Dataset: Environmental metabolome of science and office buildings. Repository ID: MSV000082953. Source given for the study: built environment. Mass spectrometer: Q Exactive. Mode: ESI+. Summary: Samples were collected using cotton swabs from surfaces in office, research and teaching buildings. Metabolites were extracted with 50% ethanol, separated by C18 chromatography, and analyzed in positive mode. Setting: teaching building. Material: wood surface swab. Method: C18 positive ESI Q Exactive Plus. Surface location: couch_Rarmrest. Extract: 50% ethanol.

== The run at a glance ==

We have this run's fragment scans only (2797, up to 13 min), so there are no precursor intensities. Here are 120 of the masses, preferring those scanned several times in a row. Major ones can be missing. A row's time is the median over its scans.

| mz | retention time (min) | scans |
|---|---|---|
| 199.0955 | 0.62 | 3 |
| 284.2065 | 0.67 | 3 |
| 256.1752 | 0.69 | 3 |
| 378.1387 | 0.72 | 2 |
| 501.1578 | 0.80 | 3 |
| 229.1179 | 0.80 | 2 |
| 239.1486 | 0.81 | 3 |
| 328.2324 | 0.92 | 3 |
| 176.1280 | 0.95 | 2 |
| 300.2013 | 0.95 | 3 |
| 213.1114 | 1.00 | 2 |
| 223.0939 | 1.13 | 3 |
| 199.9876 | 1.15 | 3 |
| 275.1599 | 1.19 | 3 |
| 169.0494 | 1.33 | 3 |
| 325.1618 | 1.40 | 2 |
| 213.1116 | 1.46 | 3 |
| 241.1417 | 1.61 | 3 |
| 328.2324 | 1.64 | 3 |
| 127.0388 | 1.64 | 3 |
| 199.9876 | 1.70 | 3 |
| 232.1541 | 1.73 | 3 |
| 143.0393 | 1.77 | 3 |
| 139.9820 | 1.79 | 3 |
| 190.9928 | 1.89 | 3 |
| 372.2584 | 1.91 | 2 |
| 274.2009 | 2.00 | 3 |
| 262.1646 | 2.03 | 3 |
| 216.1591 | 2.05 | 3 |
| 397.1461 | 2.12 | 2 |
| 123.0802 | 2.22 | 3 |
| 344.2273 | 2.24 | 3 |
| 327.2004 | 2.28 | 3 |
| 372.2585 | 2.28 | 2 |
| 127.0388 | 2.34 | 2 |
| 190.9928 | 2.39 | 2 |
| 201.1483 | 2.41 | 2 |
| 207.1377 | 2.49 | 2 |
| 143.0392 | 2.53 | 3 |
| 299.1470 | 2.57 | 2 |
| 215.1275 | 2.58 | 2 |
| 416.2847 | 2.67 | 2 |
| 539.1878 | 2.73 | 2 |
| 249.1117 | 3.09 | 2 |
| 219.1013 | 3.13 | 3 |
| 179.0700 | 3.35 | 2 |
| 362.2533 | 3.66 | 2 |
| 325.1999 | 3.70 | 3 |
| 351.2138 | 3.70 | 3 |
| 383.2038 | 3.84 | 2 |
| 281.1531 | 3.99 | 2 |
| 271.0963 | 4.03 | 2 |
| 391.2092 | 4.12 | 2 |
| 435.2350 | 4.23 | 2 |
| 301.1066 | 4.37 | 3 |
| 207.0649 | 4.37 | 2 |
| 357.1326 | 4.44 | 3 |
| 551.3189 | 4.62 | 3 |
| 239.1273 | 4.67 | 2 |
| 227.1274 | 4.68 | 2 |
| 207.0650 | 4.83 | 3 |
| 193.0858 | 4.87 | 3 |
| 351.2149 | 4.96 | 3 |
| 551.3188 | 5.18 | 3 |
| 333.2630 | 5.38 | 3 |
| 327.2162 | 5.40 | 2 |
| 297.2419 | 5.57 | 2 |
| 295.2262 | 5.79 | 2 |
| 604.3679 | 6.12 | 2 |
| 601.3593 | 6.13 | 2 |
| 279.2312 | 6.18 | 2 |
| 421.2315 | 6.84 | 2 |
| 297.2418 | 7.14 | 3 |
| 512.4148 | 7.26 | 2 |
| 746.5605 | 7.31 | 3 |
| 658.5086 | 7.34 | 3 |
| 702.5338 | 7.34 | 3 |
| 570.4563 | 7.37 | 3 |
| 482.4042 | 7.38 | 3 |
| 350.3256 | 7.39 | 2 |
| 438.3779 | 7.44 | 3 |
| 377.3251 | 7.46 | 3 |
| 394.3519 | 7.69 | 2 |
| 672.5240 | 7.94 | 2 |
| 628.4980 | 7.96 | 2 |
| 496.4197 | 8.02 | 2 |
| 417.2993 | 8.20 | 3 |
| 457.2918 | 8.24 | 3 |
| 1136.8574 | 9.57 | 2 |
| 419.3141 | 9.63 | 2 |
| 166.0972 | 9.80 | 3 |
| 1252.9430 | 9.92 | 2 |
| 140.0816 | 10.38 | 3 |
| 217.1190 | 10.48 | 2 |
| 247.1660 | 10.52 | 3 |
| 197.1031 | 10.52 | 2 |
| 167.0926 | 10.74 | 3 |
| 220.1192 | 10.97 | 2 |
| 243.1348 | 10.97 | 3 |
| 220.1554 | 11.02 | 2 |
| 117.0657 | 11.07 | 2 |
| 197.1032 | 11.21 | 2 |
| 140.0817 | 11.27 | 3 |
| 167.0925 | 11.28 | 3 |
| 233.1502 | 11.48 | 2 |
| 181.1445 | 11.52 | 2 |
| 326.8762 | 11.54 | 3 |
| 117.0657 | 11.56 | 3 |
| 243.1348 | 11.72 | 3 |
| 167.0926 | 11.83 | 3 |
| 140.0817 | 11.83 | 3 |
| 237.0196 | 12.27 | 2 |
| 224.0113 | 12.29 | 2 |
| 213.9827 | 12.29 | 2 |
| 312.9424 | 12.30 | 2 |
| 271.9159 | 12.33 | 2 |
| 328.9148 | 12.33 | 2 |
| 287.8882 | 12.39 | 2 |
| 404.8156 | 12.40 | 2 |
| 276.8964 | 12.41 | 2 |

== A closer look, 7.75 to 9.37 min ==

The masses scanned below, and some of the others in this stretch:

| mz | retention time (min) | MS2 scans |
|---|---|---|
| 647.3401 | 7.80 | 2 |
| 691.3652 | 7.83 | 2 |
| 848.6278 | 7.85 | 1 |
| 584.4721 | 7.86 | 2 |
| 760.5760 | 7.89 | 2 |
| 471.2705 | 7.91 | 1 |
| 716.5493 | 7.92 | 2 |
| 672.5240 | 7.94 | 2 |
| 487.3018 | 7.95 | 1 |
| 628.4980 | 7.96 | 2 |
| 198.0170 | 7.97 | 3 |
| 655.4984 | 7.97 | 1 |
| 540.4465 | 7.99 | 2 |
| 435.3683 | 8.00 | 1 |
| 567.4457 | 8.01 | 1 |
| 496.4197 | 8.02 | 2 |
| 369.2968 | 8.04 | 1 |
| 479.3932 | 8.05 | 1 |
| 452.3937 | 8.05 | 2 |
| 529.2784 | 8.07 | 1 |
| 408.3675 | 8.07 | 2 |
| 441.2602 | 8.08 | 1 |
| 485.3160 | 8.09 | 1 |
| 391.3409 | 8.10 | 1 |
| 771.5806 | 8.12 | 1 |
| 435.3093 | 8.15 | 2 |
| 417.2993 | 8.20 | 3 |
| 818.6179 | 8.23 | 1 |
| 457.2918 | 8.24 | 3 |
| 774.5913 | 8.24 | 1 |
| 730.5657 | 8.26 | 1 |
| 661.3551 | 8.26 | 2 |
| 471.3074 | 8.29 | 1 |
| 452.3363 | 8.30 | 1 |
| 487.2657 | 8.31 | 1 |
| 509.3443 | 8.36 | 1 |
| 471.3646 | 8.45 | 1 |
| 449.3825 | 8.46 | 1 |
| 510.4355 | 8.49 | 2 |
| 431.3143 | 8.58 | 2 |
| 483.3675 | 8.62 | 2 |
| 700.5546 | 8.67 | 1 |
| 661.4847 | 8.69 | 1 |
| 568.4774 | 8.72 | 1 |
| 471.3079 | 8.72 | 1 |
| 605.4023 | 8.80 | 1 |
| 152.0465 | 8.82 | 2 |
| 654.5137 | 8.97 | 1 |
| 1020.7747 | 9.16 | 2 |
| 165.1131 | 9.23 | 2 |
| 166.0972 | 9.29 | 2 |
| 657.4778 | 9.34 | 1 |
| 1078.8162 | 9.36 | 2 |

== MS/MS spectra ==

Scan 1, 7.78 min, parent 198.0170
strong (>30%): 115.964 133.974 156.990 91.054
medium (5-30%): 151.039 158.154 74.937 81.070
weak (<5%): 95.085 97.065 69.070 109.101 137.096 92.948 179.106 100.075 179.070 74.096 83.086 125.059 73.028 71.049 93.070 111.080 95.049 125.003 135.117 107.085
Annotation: Unassigned.

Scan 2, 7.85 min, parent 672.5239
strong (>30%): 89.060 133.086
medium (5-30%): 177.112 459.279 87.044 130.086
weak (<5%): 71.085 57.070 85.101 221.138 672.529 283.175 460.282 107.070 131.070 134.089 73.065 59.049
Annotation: C34H74NO11+; most likely C34H70O11 as [M+NH4]+. No structure assigned. Likely class: Organooxygen compounds.
Candidates for C34H70O11 [M+NH4]+, with the chance of each:
- CCCCCCCCCCCCCCOCCOCCOCCOCCOCCOCCOCCOCCOCCOCCO, p=0.28
- CCCCCCCCCCCCC(C)OCCOCCOCCOCCOCCOCCOCCOCCOCCOCCO (in silico), p=0.05
- other, p=0.67
Annotated peaks:
- 57.070 = C4H9+
- 71.085 = C5H11+
- 87.044 = C4H7O2+
- 89.060 = C4H9O2+
- 133.086 = C6H13O3+
- 177.112 = C8H17O4+
- 459.279 = C20H43O11+
- 672.529 = C34H74NO11+ precursor

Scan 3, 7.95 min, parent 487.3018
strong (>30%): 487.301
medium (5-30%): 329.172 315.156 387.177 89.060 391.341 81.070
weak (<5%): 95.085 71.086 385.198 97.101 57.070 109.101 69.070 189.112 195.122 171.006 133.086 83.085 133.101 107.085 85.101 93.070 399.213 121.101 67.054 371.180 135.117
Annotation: Tentative composition C27H44NaO6+.
Annotated peaks:
- 57.070 = C4H9+
- 67.054 = C5H7+
- 69.070 = C5H9+
- 71.086 = C5H11+
- 81.070 = C6H9+
- 83.085 = C6H11+
- 85.101 = C6H13+
- 93.070 = C7H9+
- 95.085 = C7H11+
- 97.101 = C7H13+
- 107.085 = C8H11+
- 109.101 = C8H13+
- 121.101 = C9H13+
- 133.101 = C10H13+
- 135.117 = C10H15+
- 189.112 = C9H17O4+
- 195.122 = C8H19O5+
- 315.156 = C17H24NaO4+
- 329.172 = C18H26NaO4+
- 385.198 = C21H30NaO5+
- 387.177 = C20H28NaO6+
- 399.213 = C22H32NaO5+ (loss of C5H12O)
- 487.301 = C27H44NaO6+ precursor

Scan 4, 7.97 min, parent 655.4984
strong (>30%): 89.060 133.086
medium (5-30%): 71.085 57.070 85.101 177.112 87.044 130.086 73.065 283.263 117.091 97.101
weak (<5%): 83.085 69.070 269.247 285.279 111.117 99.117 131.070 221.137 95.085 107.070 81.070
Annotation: Appears at about the same time as scan 2, and together they fit one molecule, C34H70O11, as [M+NH4]+ there and [M+H]+ here. [M+H]+ of C34H70O11; a weak lead is CCCCCCCCCCCCCCOCCOCCOCCOCCOCCOCCOCCOCCOCCOCCO or something close to it. Likely class: Organooxygen compounds.
Annotated peaks:
- 57.070 = C4H9+
- 69.070 = C5H9+
- 71.085 = C5H11+
- 73.065 = C4H9O+
- 83.085 = C6H11+
- 85.101 = C6H13+
- 87.044 = C4H7O2+
- 89.060 = C4H9O2+
- 97.101 = C7H13+
- 117.091 = C6H13O2+
- 133.086 = C6H13O3+
- 177.112 = C8H17O4+
- 283.263 = C18H35O2+

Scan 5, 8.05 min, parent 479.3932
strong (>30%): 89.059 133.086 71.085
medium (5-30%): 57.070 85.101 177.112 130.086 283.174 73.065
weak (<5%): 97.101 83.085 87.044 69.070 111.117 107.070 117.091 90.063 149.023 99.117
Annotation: [M+H]+ of C26H54O7; a weak lead is 3,6,9,12,15,18-Hexaoxadotriacontan-1-ol, CCCCCCCCCCCCCCOCCOCCOCCOCCOCCOCCO or something close to it. Likely class: Organooxygen compounds.
Annotated peaks:
- 57.070 = C4H9+
- 71.085 = C5H11+
- 73.065 = C4H9O+
- 85.101 = C6H13+
- 97.101 = C7H13+
- 283.174 = C12H27O7+

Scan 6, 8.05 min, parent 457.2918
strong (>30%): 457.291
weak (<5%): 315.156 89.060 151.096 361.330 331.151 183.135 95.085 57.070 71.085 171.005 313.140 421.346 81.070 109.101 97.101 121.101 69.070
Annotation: Tentative composition C26H42NaO5+. Another ion of the same compound would help confirm this.
Annotated peaks:
- 57.070 = C4H9+
- 69.070 = C5H9+
- 71.085 = C5H11+
- 81.070 = C6H9+
- 95.085 = C7H11+
- 97.101 = C7H13+
- 109.101 = C8H13+
- 121.101 = C9H13+
- 151.096 = C6H15O4+
- 183.135 = C9H20NaO2+
- 313.140 = C17H22NaO4+
- 315.156 = C17H24NaO4+
- 331.151 = C17H24NaO5+
- 457.291 = C26H42NaO5+ precursor

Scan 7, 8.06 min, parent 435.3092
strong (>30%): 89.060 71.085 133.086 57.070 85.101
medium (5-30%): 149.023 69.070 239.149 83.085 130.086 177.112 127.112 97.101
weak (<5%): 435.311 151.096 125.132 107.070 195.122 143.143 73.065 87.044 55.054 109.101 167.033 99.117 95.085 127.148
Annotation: Tentative composition C24H44NaO5+. A better scan would help confirm this.
Annotated peaks:
- 57.070 = C4H9+
- 69.070 = C5H9+
- 71.085 = C5H11+
- 83.085 = C6H11+
- 85.101 = C6H13+
- 97.101 = C7H13+
- 127.112 = C8H15O+
- 151.096 = C6H15O4+
- 435.311 = C24H44NaO5+ precursor

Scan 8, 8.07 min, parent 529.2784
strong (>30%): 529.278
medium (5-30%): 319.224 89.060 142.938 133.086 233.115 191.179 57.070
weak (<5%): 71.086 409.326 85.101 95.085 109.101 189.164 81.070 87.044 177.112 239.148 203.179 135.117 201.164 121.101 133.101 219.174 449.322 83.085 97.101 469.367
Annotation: Small ions: 135.117 C10H15+, 133.101 C10H13+, 133.086 C6H13O3+, 121.101 C9H13+, 109.101 C8H13+, 97.101 C7H13+, 95.085 C7H11+, 89.060 C4H9O2+, 87.044 C4H7O2+, 85.101 C6H13+, 83.085 C6H11+, 81.070 C6H9+, 71.086 C5H11+, 57.070 C4H9+.

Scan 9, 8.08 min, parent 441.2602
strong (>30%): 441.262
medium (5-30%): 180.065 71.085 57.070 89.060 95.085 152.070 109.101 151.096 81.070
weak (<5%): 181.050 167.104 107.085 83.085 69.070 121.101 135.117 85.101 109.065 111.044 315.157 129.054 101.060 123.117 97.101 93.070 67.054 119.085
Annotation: Tentative composition C22H42KO6+. Another ion of the same compound would help confirm this.
Annotated peaks:
- 57.070 = C4H9+
- 67.054 = C5H7+
- 69.070 = C5H9+
- 71.085 = C5H11+
- 81.070 = C6H9+
- 83.085 = C6H11+
- 85.101 = C6H13+
- 93.070 = C7H9+
- 95.085 = C7H11+
- 97.101 = C7H13+
- 101.060 = C5H9O2+
- 107.085 = C8H11+
- 109.065 = C7H9O+
- 109.101 = C8H13+
- 111.044 = C6H7O2+
- 119.085 = C9H11+
- 121.101 = C9H13+
- 123.117 = C9H15+
- 129.054 = C6H9O3+
- 135.117 = C10H15+
- 151.096 = C6H15O4+
- 315.157 = C14H28KO5+
- 441.262 = C22H42KO6+ precursor

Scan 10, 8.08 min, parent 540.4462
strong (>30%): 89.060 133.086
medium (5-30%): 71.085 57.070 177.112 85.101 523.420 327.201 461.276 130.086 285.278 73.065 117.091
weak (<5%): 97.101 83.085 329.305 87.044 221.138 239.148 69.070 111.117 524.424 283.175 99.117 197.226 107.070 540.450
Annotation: [M+NH4]+ of C28H58O8; a weak lead is CCCCCCCCCCCCCCOCCOCCOCCOCCOCCOCCOCCO or something close to it.
Annotated peaks:
- 57.070 = C4H9+
- 71.085 = C5H11+
- 73.065 = C4H9O+
- 85.101 = C6H13+
- 97.101 = C7H13+
- 117.091 = C6H13O2+
- 285.278 = C18H37O2+
- 327.201 = C14H31O8+
- 523.420 = C28H59O8+ (loss of NH3)
- 540.450 = C28H62NO8+ precursor

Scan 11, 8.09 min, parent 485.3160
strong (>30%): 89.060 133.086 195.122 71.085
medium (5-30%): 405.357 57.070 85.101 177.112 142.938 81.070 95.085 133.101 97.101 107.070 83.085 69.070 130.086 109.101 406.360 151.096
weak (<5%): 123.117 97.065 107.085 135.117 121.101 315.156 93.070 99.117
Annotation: Tentative composition C23H49O8S+.
Candidates for C23H48O8S [M+H]+, with the chance of each:
- CCCCCCCCCCCCCCCOCCOCCOCCOCCOS(=O)(=O)O, p=0.40
- other, p=0.60
Annotated peaks:
- 57.070 = C4H9+
- 69.070 = C5H9+
- 71.085 = C5H11+
- 81.070 = C6H9+
- 83.085 = C6H11+
- 85.101 = C6H13+
- 89.060 = C4H9O2+
- 93.070 = C7H9+
- 95.085 = C7H11+
- 97.065 = C6H9O+
- 97.101 = C7H13+
- 99.117 = C7H15+
- 107.070 = C4H11O3+
- 107.085 = C8H11+
- 109.101 = C8H13+
- 121.101 = C9H13+
- 123.117 = C9H15+
- 133.086 = C6H13O3+
- 133.101 = C10H13+
- 135.117 = C10H15+
- 151.096 = C6H15O4+
- 177.112 = C8H17O4+
- 195.122 = C8H19O5+
- 405.357 = C23H49O5+ (loss of SO3)

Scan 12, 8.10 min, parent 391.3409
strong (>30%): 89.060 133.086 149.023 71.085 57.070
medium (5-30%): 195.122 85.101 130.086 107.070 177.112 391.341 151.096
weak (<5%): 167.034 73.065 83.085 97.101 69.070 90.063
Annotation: [M+H]+ of C22H46O5; a weak lead is 2-[2-[2-(2-tetradecoxyethoxy)ethoxy]ethoxy]ethanol, CCCCCCCCCCCCCCOCCOCCOCCOCCO or something close to it.
Annotated peaks:
- 57.070 = C4H9+
- 71.085 = C5H11+
- 85.101 = C6H13+
- 107.070 = C4H11O3+
- 151.096 = C6H15O4+
- 195.122 = C8H19O5+
- 391.341 = C22H47O5+ precursor

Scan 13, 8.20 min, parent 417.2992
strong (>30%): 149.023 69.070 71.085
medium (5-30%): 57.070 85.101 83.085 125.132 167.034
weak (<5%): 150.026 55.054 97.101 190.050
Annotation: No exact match. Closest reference: a known compound, CC(CC(=O)OCC=CCO)C1CCC2C3CCC4CC(O)CCC4(C)C3CCC12C ([M+H]+ 433.3312), shifted by -16.0313 (-CH4). (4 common, 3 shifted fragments) Likely C26H40O4, observed as [M+H]+. The link is tentative.
Annotated peaks:
- 55.054 = C4H7+
- 57.070 = C4H9+
- 69.070 = C5H9+
- 71.085 = C5H11+
- 83.085 = C6H11+
- 85.101 = C6H13+
- 125.132 = C9H17+
- 149.023 = C8H5O3+
- 167.034 = C8H7O4+

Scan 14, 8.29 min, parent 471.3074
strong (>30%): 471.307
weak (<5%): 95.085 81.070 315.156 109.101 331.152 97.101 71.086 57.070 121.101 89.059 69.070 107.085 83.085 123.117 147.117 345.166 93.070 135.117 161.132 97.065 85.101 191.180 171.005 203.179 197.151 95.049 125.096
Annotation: C27H44NaO5+; most likely C27H44O5 as [M+Na]+. No structure assigned.
Annotated peaks:
- 57.070 = C4H9+
- 69.070 = C5H9+
- 71.086 = C5H11+
- 81.070 = C6H9+
- 83.085 = C6H11+
- 85.101 = C6H13+
- 93.070 = C7H9+
- 95.049 = C6H7O+
- 95.085 = C7H11+
- 97.065 = C6H9O+
- 97.101 = C7H13+
- 107.085 = C8H11+
- 109.101 = C8H13+
- 121.101 = C9H13+
- 123.117 = C9H15+
- 125.096 = C8H13O+
- 135.117 = C10H15+
- 147.117 = C11H15+
- 161.132 = C12H17+
- 191.180 = C14H23+
- 197.151 = C10H22NaO2+
- 203.179 = C15H23+
- 315.156 = C17H24NaO4+
- 331.152 = C17H24NaO5+
- 345.166 = C18H26NaO5+
- 471.307 = C27H44NaO5+ precursor

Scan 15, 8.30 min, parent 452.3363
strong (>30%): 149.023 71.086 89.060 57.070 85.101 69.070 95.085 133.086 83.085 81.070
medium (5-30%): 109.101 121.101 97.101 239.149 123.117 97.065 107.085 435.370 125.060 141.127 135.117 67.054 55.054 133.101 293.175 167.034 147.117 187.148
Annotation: Ion formula C26H46NO5+; adduct and structure open.
Annotated peaks:
- 55.054 = C4H7+
- 57.070 = C4H9+
- 67.054 = C5H7+
- 69.070 = C5H9+
- 71.086 = C5H11+
- 81.070 = C6H9+
- 83.085 = C6H11+
- 85.101 = C6H13+
- 95.085 = C7H11+
- 97.065 = C6H9O+
- 97.101 = C7H13+
- 107.085 = C8H11+
- 109.101 = C8H13+
- 121.101 = C9H13+
- 123.117 = C9H15+
- 125.060 = C7H9O2+
- 133.101 = C10H13+
- 135.117 = C10H15+
- 141.127 = C9H17O+
- 147.117 = C11H15+
- 149.023 = C8H5O3+
- 167.034 = C8H7O4+
- 187.148 = C14H19+
- 293.175 = C17H25O4+

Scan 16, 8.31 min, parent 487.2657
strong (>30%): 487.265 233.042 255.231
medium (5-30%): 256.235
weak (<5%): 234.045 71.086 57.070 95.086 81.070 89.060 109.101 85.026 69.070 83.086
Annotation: Ranked ion formulas (unconfirmed): C26H40NaO7+ 0.29.

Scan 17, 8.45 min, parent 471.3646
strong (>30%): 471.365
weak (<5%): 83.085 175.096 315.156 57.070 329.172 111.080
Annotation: C25H52NaO6+; most likely C25H52O6 as [M+Na]+. No structure assigned. Likely class: Organooxygen compounds. Another ion of the same compound would help confirm this.
Annotated peaks:
- 57.070 = C4H9+
- 83.085 = C6H11+
- 111.080 = C7H11O+
- 175.096 = C8H15O4+
- 471.365 = C25H52NaO6+ precursor

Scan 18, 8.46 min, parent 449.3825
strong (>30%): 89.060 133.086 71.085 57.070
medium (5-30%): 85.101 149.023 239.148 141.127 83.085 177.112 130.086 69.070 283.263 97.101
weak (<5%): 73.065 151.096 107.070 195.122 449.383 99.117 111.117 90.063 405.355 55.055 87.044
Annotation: Appears at about the same time as scan 17, and the two masses fit one molecule, C25H52O6, as [M+Na]+ there and [M+H]+ here. [M+H]+ of C25H52O6; a weak lead is CCCCCCCCCCCCCCCOCCOCCOCCOCCOCCO or something close to it. Likely class: Organooxygen compounds.
Annotated peaks:
- 57.070 = C4H9+
- 69.070 = C5H9+
- 71.085 = C5H11+
- 73.065 = C4H9O+
- 83.085 = C6H11+
- 85.101 = C6H13+
- 97.101 = C7H13+
- 141.127 = C9H17O+
- 239.148 = C10H23O6+
- 449.383 = C25H53O6+ precursor

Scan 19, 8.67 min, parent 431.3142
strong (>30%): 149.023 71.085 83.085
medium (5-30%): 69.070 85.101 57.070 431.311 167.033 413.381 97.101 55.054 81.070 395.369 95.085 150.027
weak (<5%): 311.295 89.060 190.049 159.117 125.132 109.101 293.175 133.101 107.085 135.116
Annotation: C27H43O4+; most likely C27H42O4 as [M+H]+. No structure assigned. Likely class: Benzene and substituted derivatives.
Candidates for C27H42O4 [M+H]+, with the chance of each:
- CCCCCC=CCCOC(=O)c1ccccc1C(=O)OCCCCCCCCCC (in silico), p=0.15
- 2-O-pent-4-enyl 1-O-tetradecyl benzene-1,2-dicarboxylate, C=CCCCOC(=O)c1ccccc1C(=O)OCCCCCCCCCCCCCC, p=0.05
- C=C(C)CCOC(=O)c1ccccc1C(=O)OCCCCCCCCCCCCCC, p=0.05
- other, p=0.75
Annotated peaks:
- 55.054 = C4H7+
- 57.070 = C4H9+
- 69.070 = C5H9+
- 71.085 = C5H11+
- 81.070 = C6H9+
- 83.085 = C6H11+
- 85.101 = C6H13+
- 95.085 = C7H11+
- 97.101 = C7H13+
- 149.023 = C8H5O3+
- 167.033 = C8H7O4+
- 311.295 = C20H39O2+
- 431.311 = C27H43O4+ precursor

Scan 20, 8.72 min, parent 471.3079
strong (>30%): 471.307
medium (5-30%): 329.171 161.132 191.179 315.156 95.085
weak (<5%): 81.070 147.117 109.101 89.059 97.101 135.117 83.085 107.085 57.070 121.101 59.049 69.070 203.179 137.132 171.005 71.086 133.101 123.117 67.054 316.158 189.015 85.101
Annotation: Small ions: 161.132 C12H17+, 147.117 C11H15+, 137.132 C10H17+, 135.117 C10H15+, 133.101 C10H13+, 123.117 C9H15+, 121.101 C9H13+, 109.101 C8H13+, 107.085 C8H11+, 97.101 C7H13+, 95.085 C7H11+, 89.059 C4H9O2+, 85.101 C6H13+, 83.085 C6H11+, 81.070 C6H9+, 71.086 C5H11+, 69.070 C5H9+, 67.054 C5H7+, 59.049 C3H7O+, 57.070 C4H9+. Ranked ion formulas (unconfirmed): C22H48O8P+ 0.10.

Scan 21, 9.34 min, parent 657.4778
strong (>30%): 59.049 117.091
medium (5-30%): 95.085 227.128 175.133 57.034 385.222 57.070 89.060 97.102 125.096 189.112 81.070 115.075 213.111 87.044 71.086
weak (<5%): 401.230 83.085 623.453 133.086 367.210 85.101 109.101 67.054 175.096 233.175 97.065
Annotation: Likely PPG (11), CC(O)COC(C)COC(C)COC(C)COC(C)COC(C)COC(C)COC(C)COC(C)COC(C)COC(C)CO (C33H68O12, [M+H]+). Likely class: Organooxygen compounds.
Candidates for C33H68O12 [M+H]+, with the chance of each:
- PPG (11), CC(O)COC(C)COC(C)COC(C)COC(C)COC(C)COC(C)COC(C)COC(C)COC(C)COC(C)CO, p=0.75
- other, p=0.25
Annotated peaks:
- 57.034 = C3H5O+
- 57.070 = C4H9+
- 59.049 = C3H7O+
- 71.086 = C5H11+
- 81.070 = C6H9+
- 83.085 = C6H11+
- 85.101 = C6H13+
- 87.044 = C4H7O2+
- 89.060 = C4H9O2+
- 95.085 = C7H11+
- 97.102 = C7H13+
- 115.075 = C6H11O2+
- 117.091 = C6H13O2+
- 125.096 = C8H13O+
- 133.086 = C6H13O3+
- 175.133 = C9H19O3+
- 189.112 = C9H17O4+
- 213.111 = C11H17O4+
- 227.128 = C12H19O4+

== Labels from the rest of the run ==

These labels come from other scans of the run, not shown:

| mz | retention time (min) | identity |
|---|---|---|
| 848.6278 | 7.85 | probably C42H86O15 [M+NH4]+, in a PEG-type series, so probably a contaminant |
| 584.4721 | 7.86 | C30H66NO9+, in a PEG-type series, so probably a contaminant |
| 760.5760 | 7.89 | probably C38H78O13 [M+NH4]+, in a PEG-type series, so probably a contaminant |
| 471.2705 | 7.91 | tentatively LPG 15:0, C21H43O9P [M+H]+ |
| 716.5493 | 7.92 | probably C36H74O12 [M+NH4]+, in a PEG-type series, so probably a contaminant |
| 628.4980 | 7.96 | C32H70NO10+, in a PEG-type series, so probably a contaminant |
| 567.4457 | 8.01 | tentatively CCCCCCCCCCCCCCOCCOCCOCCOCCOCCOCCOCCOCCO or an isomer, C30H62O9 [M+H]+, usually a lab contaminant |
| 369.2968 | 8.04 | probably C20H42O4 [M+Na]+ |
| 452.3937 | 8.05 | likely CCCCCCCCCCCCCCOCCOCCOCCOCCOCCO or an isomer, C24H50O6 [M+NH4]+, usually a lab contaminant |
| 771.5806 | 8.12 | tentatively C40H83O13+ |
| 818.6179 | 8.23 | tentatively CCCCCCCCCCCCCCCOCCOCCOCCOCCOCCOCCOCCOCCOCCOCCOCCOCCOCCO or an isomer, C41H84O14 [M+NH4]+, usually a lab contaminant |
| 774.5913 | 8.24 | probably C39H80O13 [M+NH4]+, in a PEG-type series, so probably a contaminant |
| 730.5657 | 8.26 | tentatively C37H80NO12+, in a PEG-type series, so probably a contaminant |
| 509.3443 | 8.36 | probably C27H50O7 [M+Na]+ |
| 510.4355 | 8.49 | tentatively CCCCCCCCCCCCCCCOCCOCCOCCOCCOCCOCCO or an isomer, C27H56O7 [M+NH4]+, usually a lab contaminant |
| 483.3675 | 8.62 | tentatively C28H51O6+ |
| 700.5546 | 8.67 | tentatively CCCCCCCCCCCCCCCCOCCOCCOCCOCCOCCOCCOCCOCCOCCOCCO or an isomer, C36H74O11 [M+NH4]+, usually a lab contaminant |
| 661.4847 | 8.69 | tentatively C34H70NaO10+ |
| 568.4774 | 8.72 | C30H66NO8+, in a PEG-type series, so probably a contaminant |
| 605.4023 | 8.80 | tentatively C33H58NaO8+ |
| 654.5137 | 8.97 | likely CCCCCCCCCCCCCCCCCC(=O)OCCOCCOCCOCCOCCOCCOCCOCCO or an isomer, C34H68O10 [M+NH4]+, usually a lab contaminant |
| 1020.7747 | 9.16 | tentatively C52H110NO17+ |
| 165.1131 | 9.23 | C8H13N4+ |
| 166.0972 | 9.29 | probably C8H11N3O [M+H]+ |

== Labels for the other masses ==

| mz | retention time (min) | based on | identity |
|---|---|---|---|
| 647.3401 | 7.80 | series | probably an ethoxylated polymer, one of a series with steps of C2H4O |
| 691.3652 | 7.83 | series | probably an ethoxylated polymer, one of a series with steps of C2H4O |
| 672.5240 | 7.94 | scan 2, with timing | probably [M+NH4]+ of the molecule that gives 655.4984 (C34H70O11), usually a lab contaminant |
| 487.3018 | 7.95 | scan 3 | tentatively C27H44NaO6+ |
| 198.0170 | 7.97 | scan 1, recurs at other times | unknown (perhaps background, or a peak's tail) |
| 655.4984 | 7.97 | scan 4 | tentatively CCCCCCCCCCCCCCOCCOCCOCCOCCOCCOCCOCCOCCOCCOCCO or an isomer, C34H70O11 [M+H]+, usually a lab contaminant |
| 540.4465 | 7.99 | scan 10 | tentatively CCCCCCCCCCCCCCOCCOCCOCCOCCOCCOCCOCCO or an isomer, C28H58O8 [M+NH4]+, usually a lab contaminant |
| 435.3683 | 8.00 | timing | probably [M+H]+ of the molecule that gives 452.3937 (likely CCCCCCCCCCCCCCOCCOCCOCCOCCOCCO or an isomer), usually a lab contaminant |
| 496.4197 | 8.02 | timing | probably [M+NH4]+ of the molecule that gives 479.3932 (tentatively 3,6,9,12,15,18-Hexaoxadotriacontan-1-ol or an isomer), usually a lab contaminant |
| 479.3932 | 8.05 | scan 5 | tentatively 3,6,9,12,15,18-Hexaoxadotriacontan-1-ol or an isomer, C26H54O7 [M+H]+, usually a lab contaminant |
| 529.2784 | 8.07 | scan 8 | unknown |
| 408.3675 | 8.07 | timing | probably [M+NH4]+ of the molecule that gives 391.3409 (C22H46O5), usually a lab contaminant |
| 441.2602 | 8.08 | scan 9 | tentatively C22H42KO6+ |
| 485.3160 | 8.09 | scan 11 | tentatively C23H49O8S+ |
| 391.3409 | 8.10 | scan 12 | tentatively 2-[2-[2-(2-tetradecoxyethoxy)ethoxy]ethoxy]ethanol or an isomer, C22H46O5 [M+H]+, usually a lab contaminant |
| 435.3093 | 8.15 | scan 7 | tentatively C24H44NaO5+ |
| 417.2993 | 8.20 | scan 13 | probably C26H40O4 [M+H]+ |
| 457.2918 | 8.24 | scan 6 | tentatively C26H42NaO5+ |
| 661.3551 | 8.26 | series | probably an ethoxylated polymer, one of a series with steps of C2H4O |
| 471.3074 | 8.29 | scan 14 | probably C27H44O5 [M+Na]+ |
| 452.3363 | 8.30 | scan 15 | C26H46NO5+ |
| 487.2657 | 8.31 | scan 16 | unknown |
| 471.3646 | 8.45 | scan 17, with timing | probably [M+Na]+ of the molecule that gives 449.3825 (tentatively CCCCCCCCCCCCCCCOCCOCCOCCOCCOCCO or an isomer), usually a lab contaminant |
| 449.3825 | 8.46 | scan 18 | tentatively CCCCCCCCCCCCCCCOCCOCCOCCOCCOCCO or an isomer, C25H52O6 [M+H]+, usually a lab contaminant |
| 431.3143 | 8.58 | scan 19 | probably C27H42O4 [M+H]+ |
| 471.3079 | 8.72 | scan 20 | unknown |
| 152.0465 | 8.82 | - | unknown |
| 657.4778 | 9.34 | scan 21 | likely PPG (11), C33H68O12 [M+H]+, usually a lab contaminant |
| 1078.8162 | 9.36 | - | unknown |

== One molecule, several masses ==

- At 7.97 min, 2 masses probably come from one molecule, tentatively CCCCCCCCCCCCCCOCCOCCOCCOCCOCCOCCOCCOCCOCCOCCO or an isomer (C34H70O11), usually a lab contaminant: 655.4984 [M+H]+ and 672.5240 [M+NH4]+.
- At 8.05 min, 2 masses probably come from one molecule, tentatively 3,6,9,12,15,18-Hexaoxadotriacontan-1-ol or an isomer (C26H54O7), usually a lab contaminant: 479.3932 [M+H]+ and 496.4197 [M+NH4]+.
- At 8.05 min, 2 masses probably come from one molecule, likely CCCCCCCCCCCCCCOCCOCCOCCOCCOCCO or an isomer (C24H50O6), usually a lab contaminant: 452.3937 [M+NH4]+ and 435.3683 [M+H]+.
- At 8.10 min, 2 masses probably come from one molecule, tentatively 2-[2-[2-(2-tetradecoxyethoxy)ethoxy]ethoxy]ethanol or an isomer (C22H46O5), usually a lab contaminant: 391.3409 [M+H]+ and 408.3675 [M+NH4]+.
- At 8.46 min, 2 masses probably come from one molecule, tentatively CCCCCCCCCCCCCCCOCCOCCOCCOCCOCCO or an isomer (C25H52O6), usually a lab contaminant: 449.3825 [M+H]+ and 471.3646 [M+Na]+.